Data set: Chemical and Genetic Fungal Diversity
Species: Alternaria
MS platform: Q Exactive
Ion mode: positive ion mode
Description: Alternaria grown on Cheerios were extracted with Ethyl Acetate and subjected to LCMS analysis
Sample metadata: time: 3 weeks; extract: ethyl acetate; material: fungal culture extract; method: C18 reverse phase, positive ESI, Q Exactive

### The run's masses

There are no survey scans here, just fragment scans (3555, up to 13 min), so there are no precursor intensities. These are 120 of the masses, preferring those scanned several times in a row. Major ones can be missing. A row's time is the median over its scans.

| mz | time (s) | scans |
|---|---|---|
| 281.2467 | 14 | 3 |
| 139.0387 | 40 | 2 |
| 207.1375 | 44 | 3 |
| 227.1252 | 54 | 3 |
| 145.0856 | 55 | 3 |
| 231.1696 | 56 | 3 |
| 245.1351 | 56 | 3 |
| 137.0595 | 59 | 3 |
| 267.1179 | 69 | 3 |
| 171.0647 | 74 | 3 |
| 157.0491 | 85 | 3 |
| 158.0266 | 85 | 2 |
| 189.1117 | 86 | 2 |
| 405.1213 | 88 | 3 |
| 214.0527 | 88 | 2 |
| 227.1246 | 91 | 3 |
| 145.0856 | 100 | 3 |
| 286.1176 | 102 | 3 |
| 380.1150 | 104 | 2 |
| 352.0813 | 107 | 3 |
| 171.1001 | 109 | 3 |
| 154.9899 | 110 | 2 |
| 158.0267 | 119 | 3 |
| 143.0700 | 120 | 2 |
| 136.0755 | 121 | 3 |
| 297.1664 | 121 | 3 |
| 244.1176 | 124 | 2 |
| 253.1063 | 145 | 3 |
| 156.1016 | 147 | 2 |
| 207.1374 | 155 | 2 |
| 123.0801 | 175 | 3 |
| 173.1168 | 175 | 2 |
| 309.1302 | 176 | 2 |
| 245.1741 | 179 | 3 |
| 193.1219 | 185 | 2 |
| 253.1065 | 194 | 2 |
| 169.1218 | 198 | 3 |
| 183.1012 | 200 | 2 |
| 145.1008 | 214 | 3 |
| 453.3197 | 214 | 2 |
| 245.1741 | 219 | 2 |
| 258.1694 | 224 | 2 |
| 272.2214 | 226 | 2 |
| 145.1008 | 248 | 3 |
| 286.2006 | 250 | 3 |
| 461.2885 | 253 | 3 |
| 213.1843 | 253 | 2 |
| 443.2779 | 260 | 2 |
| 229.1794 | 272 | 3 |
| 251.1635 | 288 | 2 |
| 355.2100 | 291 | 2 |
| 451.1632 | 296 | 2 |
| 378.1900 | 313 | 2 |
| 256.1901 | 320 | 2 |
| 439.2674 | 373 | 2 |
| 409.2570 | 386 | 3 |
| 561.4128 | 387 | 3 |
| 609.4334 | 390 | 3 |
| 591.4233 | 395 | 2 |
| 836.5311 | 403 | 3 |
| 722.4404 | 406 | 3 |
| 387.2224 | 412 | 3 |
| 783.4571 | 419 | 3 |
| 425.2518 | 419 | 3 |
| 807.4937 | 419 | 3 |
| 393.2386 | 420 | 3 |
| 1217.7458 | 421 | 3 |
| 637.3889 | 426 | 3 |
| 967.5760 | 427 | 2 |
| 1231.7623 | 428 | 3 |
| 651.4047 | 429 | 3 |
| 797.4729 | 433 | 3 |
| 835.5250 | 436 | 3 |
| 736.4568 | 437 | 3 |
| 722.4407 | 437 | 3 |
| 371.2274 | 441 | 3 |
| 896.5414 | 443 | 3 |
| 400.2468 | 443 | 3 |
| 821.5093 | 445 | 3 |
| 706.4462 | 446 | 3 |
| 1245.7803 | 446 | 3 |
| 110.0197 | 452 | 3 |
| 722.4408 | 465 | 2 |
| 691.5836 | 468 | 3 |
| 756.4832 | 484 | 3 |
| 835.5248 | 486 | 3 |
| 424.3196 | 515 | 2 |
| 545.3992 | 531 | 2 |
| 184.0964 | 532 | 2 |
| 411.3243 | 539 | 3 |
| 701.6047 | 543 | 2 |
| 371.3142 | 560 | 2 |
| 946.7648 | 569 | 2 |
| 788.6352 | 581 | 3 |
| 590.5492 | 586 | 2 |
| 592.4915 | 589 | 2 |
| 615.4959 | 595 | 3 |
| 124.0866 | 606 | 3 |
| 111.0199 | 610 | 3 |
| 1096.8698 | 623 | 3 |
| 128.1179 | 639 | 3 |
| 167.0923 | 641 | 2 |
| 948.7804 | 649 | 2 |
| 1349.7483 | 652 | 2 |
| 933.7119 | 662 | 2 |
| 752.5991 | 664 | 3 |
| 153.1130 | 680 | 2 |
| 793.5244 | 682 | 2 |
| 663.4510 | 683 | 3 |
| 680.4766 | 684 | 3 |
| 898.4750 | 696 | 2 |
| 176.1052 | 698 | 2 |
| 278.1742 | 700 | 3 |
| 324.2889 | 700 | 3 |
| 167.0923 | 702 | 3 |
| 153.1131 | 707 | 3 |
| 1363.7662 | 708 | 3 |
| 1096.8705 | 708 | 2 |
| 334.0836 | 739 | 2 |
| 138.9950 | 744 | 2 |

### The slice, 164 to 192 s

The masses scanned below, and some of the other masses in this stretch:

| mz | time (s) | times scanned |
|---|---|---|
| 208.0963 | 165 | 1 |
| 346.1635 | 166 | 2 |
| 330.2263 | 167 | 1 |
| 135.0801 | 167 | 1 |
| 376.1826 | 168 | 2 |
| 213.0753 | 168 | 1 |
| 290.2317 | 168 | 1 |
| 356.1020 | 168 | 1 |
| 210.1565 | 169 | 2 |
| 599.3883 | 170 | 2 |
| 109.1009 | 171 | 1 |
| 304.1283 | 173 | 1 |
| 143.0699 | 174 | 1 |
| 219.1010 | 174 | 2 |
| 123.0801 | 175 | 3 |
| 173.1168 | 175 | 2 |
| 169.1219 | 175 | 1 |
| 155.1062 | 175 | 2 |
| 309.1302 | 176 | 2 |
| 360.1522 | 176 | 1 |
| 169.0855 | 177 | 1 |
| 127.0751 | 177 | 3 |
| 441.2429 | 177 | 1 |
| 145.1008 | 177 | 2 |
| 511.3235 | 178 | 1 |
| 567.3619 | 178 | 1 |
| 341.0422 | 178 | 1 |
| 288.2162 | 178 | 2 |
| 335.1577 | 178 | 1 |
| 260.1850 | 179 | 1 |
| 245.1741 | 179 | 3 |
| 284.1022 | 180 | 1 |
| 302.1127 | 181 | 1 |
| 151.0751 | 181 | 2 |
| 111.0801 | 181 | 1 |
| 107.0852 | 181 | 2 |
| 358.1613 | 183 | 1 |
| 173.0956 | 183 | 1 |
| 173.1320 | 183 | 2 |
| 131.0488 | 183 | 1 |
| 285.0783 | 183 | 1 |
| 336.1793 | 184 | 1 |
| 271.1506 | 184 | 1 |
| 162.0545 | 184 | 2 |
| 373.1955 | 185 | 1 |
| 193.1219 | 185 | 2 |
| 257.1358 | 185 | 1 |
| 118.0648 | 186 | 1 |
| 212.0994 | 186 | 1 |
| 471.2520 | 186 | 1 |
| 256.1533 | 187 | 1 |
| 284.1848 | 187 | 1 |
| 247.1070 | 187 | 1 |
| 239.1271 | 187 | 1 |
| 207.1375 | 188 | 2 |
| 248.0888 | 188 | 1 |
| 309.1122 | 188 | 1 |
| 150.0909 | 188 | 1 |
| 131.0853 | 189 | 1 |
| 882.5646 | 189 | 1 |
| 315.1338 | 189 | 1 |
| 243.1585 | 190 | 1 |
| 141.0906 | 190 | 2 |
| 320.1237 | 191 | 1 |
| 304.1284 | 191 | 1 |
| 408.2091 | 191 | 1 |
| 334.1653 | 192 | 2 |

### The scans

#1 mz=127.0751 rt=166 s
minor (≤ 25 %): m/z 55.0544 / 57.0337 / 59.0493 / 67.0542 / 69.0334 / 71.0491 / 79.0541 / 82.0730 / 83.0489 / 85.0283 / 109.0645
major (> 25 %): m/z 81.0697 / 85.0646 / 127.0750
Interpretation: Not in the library, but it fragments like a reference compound (Cc1cc(O)c(C)o1) offset by +14.0157 = +CH2. Ion C7H11O2+, neutral C7H10O2. Likely change: one more CH2 (methylated form or homolog). Treat the relationship as a lead only.
Peaks:
- 127.0750 precursor
- 109.0645 C7H9O+ loss of H2O
- 85.0646 C5H9O+ loss of C2H2O
- 85.0283 C4H5O2+ loss of C3H6
- 83.0489 C5H7O+ loss of C2H4O
- 81.0697 C6H9+ loss of CH2O2
- 79.0541 C6H7+ loss of CH4O2
- 71.0491 C4H7O+ loss of C3H4O
- 69.0334 C4H5O+ loss of C3H6O
- 67.0542 C5H7+ loss of C2H4O2
- 57.0337 C3H5O+ loss of C4H6O

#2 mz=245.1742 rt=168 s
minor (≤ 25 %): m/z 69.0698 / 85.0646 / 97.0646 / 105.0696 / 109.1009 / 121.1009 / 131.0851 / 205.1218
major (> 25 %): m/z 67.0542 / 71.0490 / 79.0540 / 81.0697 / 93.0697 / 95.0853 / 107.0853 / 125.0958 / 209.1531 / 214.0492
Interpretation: Ion C13H25O4+, likely [M+H]+ of C13H24O4; structure open. (p = 0.83).
Peaks:
- 209.1531 C13H21O2+ loss of 2 H2O
- 131.0851 C10H11+
- 125.0958 C8H13O+
- 109.1009 C8H13+
- 107.0853 C8H11+
- 105.0696 C8H9+
- 97.0646 C6H9O+
- 95.0853 C7H11+
- 93.0697 C7H9+
- 85.0646 C5H9O+
- 81.0697 C6H9+
- 79.0540 C6H7+
- 71.0490 C4H7O+
- 69.0698 C5H9+
- 67.0542 C5H7+

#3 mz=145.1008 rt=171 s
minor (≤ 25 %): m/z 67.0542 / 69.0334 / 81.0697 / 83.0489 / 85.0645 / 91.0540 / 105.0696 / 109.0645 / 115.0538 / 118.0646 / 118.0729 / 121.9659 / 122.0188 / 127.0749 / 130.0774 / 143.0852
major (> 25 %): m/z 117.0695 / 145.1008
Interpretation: Ion formula C11H13+; adduct and structure open. (p = 1.00).
Peaks:
- 145.1008 precursor
- 130.0774 C10H10+•
- 117.0695 C9H9+ loss of C2H4
- 115.0538 C9H7+ loss of C2H6
- 105.0696 C8H9+ loss of C3H4
- 91.0540 C7H7+ loss of C4H6
- 81.0697 C6H9+ loss of C5H4
- 67.0542 C5H7+ loss of C6H6

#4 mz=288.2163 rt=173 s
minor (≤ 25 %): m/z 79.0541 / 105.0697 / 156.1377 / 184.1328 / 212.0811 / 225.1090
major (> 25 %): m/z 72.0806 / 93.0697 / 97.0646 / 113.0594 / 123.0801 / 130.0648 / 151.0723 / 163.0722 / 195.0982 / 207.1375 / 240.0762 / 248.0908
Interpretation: Ion formula probably C15H30NO4+. (p = 0.77).
Peaks:
- 207.1375 C13H19O2+
- 184.1328 C10H18NO2+
- 156.1377 C9H18NO+
- 123.0801 C8H11O+
- 113.0594 C6H9O2+
- 105.0697 C8H9+
- 97.0646 C6H9O+
- 93.0697 C7H9+
- 79.0541 C6H7+

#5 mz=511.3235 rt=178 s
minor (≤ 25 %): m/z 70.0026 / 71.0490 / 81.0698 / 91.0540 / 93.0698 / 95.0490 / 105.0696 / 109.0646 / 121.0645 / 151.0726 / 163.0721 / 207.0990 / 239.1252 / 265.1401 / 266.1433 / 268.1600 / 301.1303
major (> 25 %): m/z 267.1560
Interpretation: Appears at about the same time as scan 2, and the two masses fit one molecule, C13H24O4, as [M+H]+ there and [2M+Na]+ here. Without that clue: Fragments with one fitting formula: 121.0645 C8H9O+, 109.0646 C7H9O+, 93.0698 C7H9+, 71.0490 C4H7O+.

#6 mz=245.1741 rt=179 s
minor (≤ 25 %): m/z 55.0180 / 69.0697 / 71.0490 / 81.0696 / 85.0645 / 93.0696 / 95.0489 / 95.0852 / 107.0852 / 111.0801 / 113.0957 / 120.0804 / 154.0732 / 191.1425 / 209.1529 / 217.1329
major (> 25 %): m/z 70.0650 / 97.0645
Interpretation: Losses from the precursor: 2 H2O to 209.1529. Fragments with one fitting formula: 120.0804 C8H10N+, 113.0957 C7H13O+, 111.0801 C7H11O+, 97.0645 C6H9O+, 95.0852 C7H11+, 85.0645 C5H9O+, 81.0696 C6H9+, 71.0490 C4H7O+, 70.0650 C4H8N+, 69.0697 C5H9+, 55.0180 C3H3O+. Possible markers: 120.0804 (phenylalanine immonium), 70.0650 (proline immonium).

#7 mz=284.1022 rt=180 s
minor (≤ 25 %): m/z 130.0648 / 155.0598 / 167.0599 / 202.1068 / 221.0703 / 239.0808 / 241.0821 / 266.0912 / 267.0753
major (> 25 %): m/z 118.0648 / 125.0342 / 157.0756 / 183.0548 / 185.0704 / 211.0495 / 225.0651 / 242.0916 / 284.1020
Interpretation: Ion formula C15H14N3O3+; adduct and structure open. (p = 1.00).
Peaks:
- 284.1020 precursor
- 267.0753 C15H11N2O3+ loss of NH3
- 266.0912 C15H12N3O2+ loss of H2O
- 242.0916 C13H12N3O2+ loss of C2H2O
- 239.0808 C14H11N2O2+ loss of CH3NO
- 225.0651 C13H9N2O2+ loss of C2H5NO
- 221.0703 C14H9N2O+ loss of CH5NO2
- 211.0495 C12H7N2O2+ loss of C3H7NO
- 185.0704 C11H9N2O+ loss of C4H5NO2
- 183.0548 C11H7N2O+
- 167.0599 C11H7N2+
- 157.0756 C10H9N2+
- 155.0598 C10H7N2+
- 130.0648 C9H8N+
- 125.0342 C5H5N2O2+
- 118.0648 C8H8N+

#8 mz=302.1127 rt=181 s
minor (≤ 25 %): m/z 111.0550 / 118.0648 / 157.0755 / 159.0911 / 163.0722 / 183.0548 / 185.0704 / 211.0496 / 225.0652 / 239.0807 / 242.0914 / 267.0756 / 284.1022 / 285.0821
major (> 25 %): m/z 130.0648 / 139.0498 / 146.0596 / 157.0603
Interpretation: Ion C15H16N3O4+, likely [M+H]+ of C15H15N3O4; structure open. (p = 0.96).
Peaks:
- 284.1022 C15H14N3O3+ loss of H2O
- 267.0756 C15H11N2O3+ loss of H2O + NH3
- 242.0914 C13H12N3O2+ loss of C2H4O2
- 239.0807 C14H11N2O2+ loss of CH5NO2
- 225.0652 C13H9N2O2+ loss of C2H7NO2
- 211.0496 C12H7N2O2+ loss of C3H9NO2
- 185.0704 C11H9N2O+
- 183.0548 C11H7N2O+
- 159.0911 C10H11N2+
- 157.0755 C10H9N2+
- 157.0603 C6H9N2O3+
- 146.0596 C9H8NO+
- 139.0498 C6H7N2O2+
- 130.0648 C9H8N+
- 118.0648 C8H8N+
- 111.0550 C5H7N2O+

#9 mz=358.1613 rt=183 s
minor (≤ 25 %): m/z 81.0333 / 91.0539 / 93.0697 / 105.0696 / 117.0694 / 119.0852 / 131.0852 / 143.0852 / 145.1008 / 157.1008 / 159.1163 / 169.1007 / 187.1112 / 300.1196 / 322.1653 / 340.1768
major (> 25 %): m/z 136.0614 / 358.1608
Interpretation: Ion formula probably C18H25NNaO5+. This scan alone may not settle the call.

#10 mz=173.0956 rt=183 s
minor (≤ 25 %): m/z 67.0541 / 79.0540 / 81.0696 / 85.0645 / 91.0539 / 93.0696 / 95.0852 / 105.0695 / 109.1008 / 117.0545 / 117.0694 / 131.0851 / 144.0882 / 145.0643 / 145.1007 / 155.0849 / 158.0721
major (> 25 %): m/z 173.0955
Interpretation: Ion formula C12H13O+; adduct and structure open. (p = 0.99).
Peaks:
- 173.0955 precursor
- 158.0721 C11H10O+•
- 155.0849 C12H11+ loss of H2O
- 145.1007 C11H13+ loss of CO
- 145.0643 C10H9O+ loss of C2H4
- 131.0851 C10H11+ loss of C2H2O
- 117.0694 C9H9+ loss of C3H4O
- 105.0695 C8H9+ loss of C4H4O
- 93.0696 C7H9+ loss of C5H4O
- 91.0539 C7H7+ loss of C5H6O
- 85.0645 C5H9O+ loss of C7H4
- 81.0696 C6H9+ loss of C6H4O
- 79.0540 C6H7+ loss of C6H6O
- 67.0541 C5H7+

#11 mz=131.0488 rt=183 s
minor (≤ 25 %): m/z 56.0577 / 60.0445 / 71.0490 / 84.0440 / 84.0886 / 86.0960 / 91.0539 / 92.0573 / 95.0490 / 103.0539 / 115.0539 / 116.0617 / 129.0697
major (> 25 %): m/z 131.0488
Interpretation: Ion formula C9H7O+; adduct and structure open. (p = 0.99).
Peaks:
- 131.0488 precursor
- 103.0539 C8H7+ loss of CO

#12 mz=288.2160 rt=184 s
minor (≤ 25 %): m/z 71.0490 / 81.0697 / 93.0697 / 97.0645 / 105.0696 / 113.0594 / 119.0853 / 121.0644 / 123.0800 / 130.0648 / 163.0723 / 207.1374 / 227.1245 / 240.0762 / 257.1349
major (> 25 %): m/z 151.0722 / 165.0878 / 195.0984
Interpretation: Ion formula probably C15H30NO4+. Some main peaks are unassigned, so the spectrum may be mixed.

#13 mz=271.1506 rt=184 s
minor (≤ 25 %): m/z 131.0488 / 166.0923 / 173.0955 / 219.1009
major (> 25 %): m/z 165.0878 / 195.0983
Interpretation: Ion formula C10H19N6O3+; adduct and structure open. Another ion of the same compound would help confirm this. (p = 0.90).
Peaks:
- 195.0983 C7H11N6O+ loss of C3H8O2
- 165.0878 C6H9N6+

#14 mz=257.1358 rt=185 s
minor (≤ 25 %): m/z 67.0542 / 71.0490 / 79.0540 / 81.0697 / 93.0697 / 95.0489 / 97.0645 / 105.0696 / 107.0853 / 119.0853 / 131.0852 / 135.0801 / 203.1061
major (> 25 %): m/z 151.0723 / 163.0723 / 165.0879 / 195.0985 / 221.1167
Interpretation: Fragments with one fitting formula: 131.0852 C10H11+, 119.0853 C9H11+, 107.0853 C8H11+, 105.0696 C8H9+, 93.0697 C7H9+, 81.0697 C6H9+, 79.0540 C6H7+, 71.0490 C4H7O+, 67.0542 C5H7+.

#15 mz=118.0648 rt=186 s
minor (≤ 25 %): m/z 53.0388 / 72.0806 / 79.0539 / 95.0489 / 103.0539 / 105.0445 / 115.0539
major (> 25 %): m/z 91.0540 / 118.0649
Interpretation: Ion formula C8H8N+; adduct and structure open. (p = 1.00).
Peaks:
- 118.0649 precursor
- 91.0540 C7H7+ loss of HCN
- 53.0388 C4H5+ loss of C4H3N

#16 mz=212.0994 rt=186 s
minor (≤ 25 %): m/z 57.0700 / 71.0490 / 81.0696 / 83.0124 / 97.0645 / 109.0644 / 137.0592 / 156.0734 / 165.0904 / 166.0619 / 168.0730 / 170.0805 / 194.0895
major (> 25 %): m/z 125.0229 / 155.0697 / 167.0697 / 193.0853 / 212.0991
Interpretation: Fragments with one fitting formula: 71.0490 C4H7O+, 57.0700 C4H9+.

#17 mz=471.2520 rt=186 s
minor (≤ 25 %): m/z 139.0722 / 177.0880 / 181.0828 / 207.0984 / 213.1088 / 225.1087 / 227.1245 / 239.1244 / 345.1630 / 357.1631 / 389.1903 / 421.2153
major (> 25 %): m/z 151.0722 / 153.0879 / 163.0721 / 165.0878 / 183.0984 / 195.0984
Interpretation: No confident match or formula.

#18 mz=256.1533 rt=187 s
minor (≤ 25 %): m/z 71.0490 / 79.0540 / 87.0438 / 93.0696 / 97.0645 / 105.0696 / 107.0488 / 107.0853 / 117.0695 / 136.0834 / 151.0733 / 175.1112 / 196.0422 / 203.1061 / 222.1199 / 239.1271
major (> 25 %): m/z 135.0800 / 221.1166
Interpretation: Ion C13H22NO4+, likely [M+NH4]+ of C13H18O4; structure open. (p = 0.99).
Peaks:
- 239.1271 C13H19O4+ loss of NH3
- 221.1166 C13H17O3+ loss of H2O + NH3
- 175.1112 C12H15O+
- 135.0800 C9H11O+
- 117.0695 C9H9+
- 97.0645 C6H9O+
- 87.0438 C4H7O2+
- 71.0490 C4H7O+

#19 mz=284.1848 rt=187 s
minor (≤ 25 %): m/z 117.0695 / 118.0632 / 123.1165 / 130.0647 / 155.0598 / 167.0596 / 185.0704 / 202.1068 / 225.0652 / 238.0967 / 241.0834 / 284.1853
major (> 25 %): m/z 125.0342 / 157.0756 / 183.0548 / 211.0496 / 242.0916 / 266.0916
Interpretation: Ion formula C15H26NO4+; adduct and structure open. This scan alone may not settle the call. Some main peaks are unassigned, so the spectrum may be mixed.

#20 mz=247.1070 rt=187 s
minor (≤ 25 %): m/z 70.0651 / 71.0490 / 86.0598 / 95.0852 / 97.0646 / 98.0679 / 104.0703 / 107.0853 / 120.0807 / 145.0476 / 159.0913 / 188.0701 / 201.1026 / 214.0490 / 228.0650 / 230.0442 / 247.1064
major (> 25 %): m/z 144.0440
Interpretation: Ion C13H15N2O3+, likely [M+H]+ of C13H14N2O3; structure open. (p = 0.99).
Peaks:
- 247.1064 precursor
- 188.0701 C11H10NO2+ loss of C2H5NO
- 159.0913 C10H11N2+ loss of C3H4O3
- 144.0440 C9H6NO+
- 104.0703 C4H10NO2+
- 97.0646 C6H9O+
- 86.0598 C4H8NO+

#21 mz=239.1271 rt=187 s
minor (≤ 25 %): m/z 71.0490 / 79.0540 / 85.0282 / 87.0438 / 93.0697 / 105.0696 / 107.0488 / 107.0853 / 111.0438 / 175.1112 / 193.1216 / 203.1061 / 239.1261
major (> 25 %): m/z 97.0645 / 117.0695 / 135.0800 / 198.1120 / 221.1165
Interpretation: Ion formula C13H19O4+; adduct and structure open. (p = 1.00).
Peaks:
- 239.1261 precursor
- 221.1165 C13H17O3+ loss of H2O
- 203.1061 C13H15O2+ loss of 2 H2O
- 193.1216 C12H17O2+ loss of CH2O2
- 175.1112 C12H15O+ loss of CH2O2 + H2O
- 135.0800 C9H11O+
- 117.0695 C9H9+
- 111.0438 C6H7O2+
- 107.0853 C8H11+
- 107.0488 C7H7O+
- 105.0696 C8H9+
- 97.0645 C6H9O+
- 93.0697 C7H9+
- 87.0438 C4H7O2+
- 85.0282 C4H5O2+
- 79.0540 C6H7+
- 71.0490 C4H7O+

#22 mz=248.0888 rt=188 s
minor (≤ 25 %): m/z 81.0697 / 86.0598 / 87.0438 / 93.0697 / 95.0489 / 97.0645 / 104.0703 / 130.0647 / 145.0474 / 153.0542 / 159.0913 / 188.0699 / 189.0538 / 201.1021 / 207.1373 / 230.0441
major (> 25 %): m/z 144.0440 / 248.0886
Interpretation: Ion C11H15NNaO4+, likely [M+Na]+ of C11H15NO4; structure open. This scan alone may not settle the call. (p = 0.72).
Peaks:
- 248.0886 precursor
- 189.0538 C11H9O3+
- 188.0699 C11H10NO2+
- 153.0542 C8H9O3+ loss of C3H6NNaO
- 144.0440 C9H6NO+
- 130.0647 C9H8N+
- 104.0703 C4H10NO2+
- 97.0645 C6H9O+
- 95.0489 C6H7O+
- 87.0438 C4H7O2+
- 86.0598 C4H8NO+

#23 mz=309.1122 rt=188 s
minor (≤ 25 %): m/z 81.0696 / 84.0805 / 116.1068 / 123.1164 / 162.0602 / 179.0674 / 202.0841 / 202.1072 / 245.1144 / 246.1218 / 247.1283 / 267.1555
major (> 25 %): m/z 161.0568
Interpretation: Not annotated.

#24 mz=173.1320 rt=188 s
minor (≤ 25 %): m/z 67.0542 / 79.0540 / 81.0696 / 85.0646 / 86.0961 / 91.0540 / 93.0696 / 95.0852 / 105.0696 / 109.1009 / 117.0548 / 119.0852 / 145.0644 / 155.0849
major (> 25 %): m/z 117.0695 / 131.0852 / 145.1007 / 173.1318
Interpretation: Losses from the precursor: C2H4 to 145.1007, C3H6 to 131.0852, C4H8 to 117.0695, C5H8 to 105.0696. Fragments with one fitting formula: 145.1007 C11H13+, 131.0852 C10H11+, 119.0852 C9H11+, 117.0695 C9H9+, 105.0696 C8H9+, 95.0852 C7H11+, 93.0696 C7H9+, 91.0540 C7H7+, 81.0696 C6H9+, 79.0540 C6H7+, 67.0542 C5H7+. Possible markers: 91.0540 (benzyl or tropylium).

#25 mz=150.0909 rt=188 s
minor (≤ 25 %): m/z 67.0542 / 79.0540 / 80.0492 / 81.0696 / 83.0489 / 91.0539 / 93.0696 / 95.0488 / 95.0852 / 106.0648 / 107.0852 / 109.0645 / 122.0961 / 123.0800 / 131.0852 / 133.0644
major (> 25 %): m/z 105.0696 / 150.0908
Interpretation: Ion formula C9H12NO+; adduct and structure open. (p = 1.00).
Peaks:
- 150.0908 precursor
- 133.0644 C9H9O+ loss of NH3
- 123.0800 C8H11O+ loss of HCN
- 122.0961 C8H12N+ loss of CO
- 109.0645 C7H9O+ loss of C2H3N
- 107.0852 C8H11+ loss of HNCO
- 106.0648 C7H8N+ loss of C2H4O
- 105.0696 C8H9+ loss of CH3NO
- 95.0852 C7H11+ loss of C2HNO
- 95.0488 C6H7O+ loss of C3H5N
- 93.0696 C7H9+ loss of C2H3NO
- 91.0539 C7H7+ loss of C2H5NO
- 83.0489 C5H7O+ loss of C4H5N
- 81.0696 C6H9+ loss of C3H3NO
- 80.0492 C5H6N+ loss of C4H6O
- 79.0540 C6H7+ loss of C3H5NO
- 67.0542 C5H7+ loss of C4H5NO

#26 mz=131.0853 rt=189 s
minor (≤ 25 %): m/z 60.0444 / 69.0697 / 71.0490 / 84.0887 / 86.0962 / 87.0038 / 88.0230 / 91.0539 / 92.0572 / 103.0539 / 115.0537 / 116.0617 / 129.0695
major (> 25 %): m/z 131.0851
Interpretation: Ion formula C10H11+; adduct and structure open. (p = 1.00). Class: Benzene and substituted derivatives.
Peaks:
- 131.0851 precursor
- 116.0617 C9H8+•
- 115.0537 C9H7+ loss of CH4
- 103.0539 C8H7+ loss of C2H4
- 91.0539 C7H7+ loss of C3H4

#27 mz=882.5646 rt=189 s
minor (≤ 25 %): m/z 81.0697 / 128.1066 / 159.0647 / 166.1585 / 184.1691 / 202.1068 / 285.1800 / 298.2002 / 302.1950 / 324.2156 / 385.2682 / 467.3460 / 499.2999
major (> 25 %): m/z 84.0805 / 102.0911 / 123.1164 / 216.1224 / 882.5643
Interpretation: Fragments with one fitting formula: 166.1585 C11H20N+, 128.1066 C7H14NO+, 123.1164 C9H15+, 102.0911 C5H12NO+, 84.0805 C5H10N+, 81.0697 C6H9+. Possible markers: 84.0805 (lysine or pipecolate immonium).

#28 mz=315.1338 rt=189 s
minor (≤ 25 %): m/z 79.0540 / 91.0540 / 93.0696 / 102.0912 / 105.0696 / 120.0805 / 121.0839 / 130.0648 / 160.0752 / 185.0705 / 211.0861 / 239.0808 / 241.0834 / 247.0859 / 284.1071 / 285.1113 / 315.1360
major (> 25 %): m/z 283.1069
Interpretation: Ion formula probably C17H19N2O4+. (p = 0.72).
Peaks:
- 315.1360 precursor
- 283.1069 C16H15N2O3+ loss of CH4O
- 247.0859 C16H11N2O+
- 239.0808 C14H11N2O2+ loss of C3H8O2
- 211.0861 C13H11N2O+
- 185.0705 C11H9N2O+
- 130.0648 C9H8N+
- 120.0805 C8H10N+
- 93.0696 C7H9+

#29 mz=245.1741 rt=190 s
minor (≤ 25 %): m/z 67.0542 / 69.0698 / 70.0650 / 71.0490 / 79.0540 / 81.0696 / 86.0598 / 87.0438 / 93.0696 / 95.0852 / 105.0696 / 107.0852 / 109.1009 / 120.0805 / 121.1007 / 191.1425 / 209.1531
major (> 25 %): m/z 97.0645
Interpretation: Losses from the precursor: 2 H2O to 209.1531. Fragments with one fitting formula: 120.0805 C8H10N+, 109.1009 C8H13+, 97.0645 C6H9O+, 95.0852 C7H11+, 87.0438 C4H7O2+, 81.0696 C6H9+, 71.0490 C4H7O+, 70.0650 C4H8N+, 69.0698 C5H9+, 67.0542 C5H7+.

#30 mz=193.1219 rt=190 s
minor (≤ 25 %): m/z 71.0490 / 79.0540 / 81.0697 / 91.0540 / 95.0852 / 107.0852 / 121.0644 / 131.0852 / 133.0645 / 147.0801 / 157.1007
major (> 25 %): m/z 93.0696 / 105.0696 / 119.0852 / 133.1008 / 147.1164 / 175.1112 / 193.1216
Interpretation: [M+H-H2O]+ of C12H18O3; probably Jasmonic acid, CCC=CCC1C(=O)CCC1CC(=O)O or a near isomer. (p = 0.79).
Chance of each structure for C12H18O3 [M+H-H2O]+:
- Jasmonic acid, CCC=CCC1C(=O)CCC1CC(=O)O (0.28)
- none of these (0.72)
Peaks:
- 193.1216 precursor
- 175.1112 C12H15O+ loss of H2O
- 157.1007 C12H13+ loss of 2 H2O
- 147.1164 C11H15+ loss of CH2O2
- 147.0801 C10H11O+ loss of C2H6O
- 133.1008 C10H13+ loss of C2H4O2
- 133.0645 C9H9O+ loss of C3H8O
- 131.0852 C10H11+ loss of C2H6O2
- 121.0644 C8H9O+ loss of C4H8O
- 119.0852 C9H11+ loss of C3H6O2
- 107.0852 C8H11+ loss of C4H6O2
- 105.0696 C8H9+ loss of C4H8O2
- 95.0852 C7H11+ loss of C5H6O2
- 93.0696 C7H9+
- 91.0540 C7H7+
- 81.0697 C6H9+
- 79.0540 C6H7+
- 71.0490 C4H7O+

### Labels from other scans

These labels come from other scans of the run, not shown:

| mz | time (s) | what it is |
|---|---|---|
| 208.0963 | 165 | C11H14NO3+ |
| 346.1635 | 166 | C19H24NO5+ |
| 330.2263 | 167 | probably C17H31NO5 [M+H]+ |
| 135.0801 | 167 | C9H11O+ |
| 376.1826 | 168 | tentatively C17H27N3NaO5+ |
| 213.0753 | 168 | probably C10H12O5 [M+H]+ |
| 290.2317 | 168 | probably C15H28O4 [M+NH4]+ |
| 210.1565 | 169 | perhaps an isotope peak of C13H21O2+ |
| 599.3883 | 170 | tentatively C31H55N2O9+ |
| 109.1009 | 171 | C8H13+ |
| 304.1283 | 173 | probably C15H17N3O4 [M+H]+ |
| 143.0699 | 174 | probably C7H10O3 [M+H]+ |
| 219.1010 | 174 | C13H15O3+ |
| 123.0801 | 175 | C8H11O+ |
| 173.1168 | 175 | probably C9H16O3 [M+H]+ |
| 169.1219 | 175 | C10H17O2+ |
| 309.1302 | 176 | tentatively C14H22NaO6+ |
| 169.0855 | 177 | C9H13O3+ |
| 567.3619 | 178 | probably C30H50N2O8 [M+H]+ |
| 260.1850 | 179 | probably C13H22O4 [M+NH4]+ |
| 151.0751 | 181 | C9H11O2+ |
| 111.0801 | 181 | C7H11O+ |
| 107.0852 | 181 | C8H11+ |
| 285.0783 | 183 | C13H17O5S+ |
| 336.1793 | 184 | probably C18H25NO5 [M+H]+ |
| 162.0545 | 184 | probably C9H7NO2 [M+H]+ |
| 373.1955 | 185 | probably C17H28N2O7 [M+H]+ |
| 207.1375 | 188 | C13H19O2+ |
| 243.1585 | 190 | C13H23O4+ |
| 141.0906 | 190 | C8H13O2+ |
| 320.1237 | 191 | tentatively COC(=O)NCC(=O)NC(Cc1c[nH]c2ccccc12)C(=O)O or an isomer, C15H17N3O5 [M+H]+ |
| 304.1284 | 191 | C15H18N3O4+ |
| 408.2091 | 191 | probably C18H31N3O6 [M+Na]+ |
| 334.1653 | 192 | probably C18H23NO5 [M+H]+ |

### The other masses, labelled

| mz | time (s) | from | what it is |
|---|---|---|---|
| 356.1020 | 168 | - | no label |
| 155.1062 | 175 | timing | probably [M+H-H2O]+ of the molecule that gives 173.1168 (C9H16O3) |
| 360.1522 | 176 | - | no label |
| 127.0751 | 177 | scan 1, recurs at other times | C7H11O2+ (perhaps background, or a peak's tail) |
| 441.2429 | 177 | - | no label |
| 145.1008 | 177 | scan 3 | C11H13+ |
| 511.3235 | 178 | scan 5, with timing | probably [2M+Na]+ of the molecule that gives 245.1741 (C13H24O4) |
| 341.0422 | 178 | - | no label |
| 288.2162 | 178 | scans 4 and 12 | tentatively C15H30NO4+ |
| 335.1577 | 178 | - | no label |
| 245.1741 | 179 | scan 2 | probably C13H24O4 [M+H]+ |
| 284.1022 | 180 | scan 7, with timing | probably [M+H-H2O]+ of the molecule that gives 302.1127 (C15H15N3O4) |
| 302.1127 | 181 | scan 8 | probably C15H15N3O4 [M+H]+ |
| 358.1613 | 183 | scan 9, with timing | probably [M+Na]+ of the molecule that gives 336.1793 (C18H25NO5) |
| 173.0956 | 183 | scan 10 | C12H13O+ |
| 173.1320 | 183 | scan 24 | no label |
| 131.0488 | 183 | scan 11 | C9H7O+ |
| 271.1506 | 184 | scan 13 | probably C10H19N6O3+ |
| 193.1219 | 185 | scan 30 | likely Jasmonic acid or an isomer, C12H18O3 [M+H-H2O]+ |
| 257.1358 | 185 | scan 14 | no label |
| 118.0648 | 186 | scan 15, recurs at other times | C8H8N+ (perhaps background, or a peak's tail) |
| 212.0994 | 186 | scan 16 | no label |
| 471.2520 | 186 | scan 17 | no label |
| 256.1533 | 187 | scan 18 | probably C13H18O4 [M+NH4]+ |
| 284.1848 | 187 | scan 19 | probably C15H26NO4+ (the spectrum may be mixed) |
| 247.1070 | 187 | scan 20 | probably C13H14N2O3 [M+H]+ |
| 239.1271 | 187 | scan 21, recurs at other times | C13H19O4+ (perhaps background, or a peak's tail) |
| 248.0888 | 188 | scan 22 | probably C11H15NO4 [M+Na]+ |
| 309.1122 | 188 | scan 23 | no label |
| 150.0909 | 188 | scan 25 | C9H12NO+ |
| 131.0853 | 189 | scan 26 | C10H11+ |
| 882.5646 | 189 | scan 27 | no label |
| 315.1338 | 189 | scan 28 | tentatively C17H19N2O4+ |

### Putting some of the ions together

- At 175 s, 2 masses probably come from one molecule, C9H16O3: 173.1168 [M+H]+ and 155.1062 [M+H-H2O]+.
- At 179 s, 2 masses probably come from one molecule, C13H24O4: 245.1741 [M+H]+ and 511.3235 [2M+Na]+.
- At 181 s, 2 masses probably come from one molecule, C15H15N3O4: 302.1127 [M+H]+ and 284.1022 [M+H-H2O]+.
- At 184 s, 2 masses probably come from one molecule, C18H25NO5: 336.1793 [M+H]+ and 358.1613 [M+Na]+.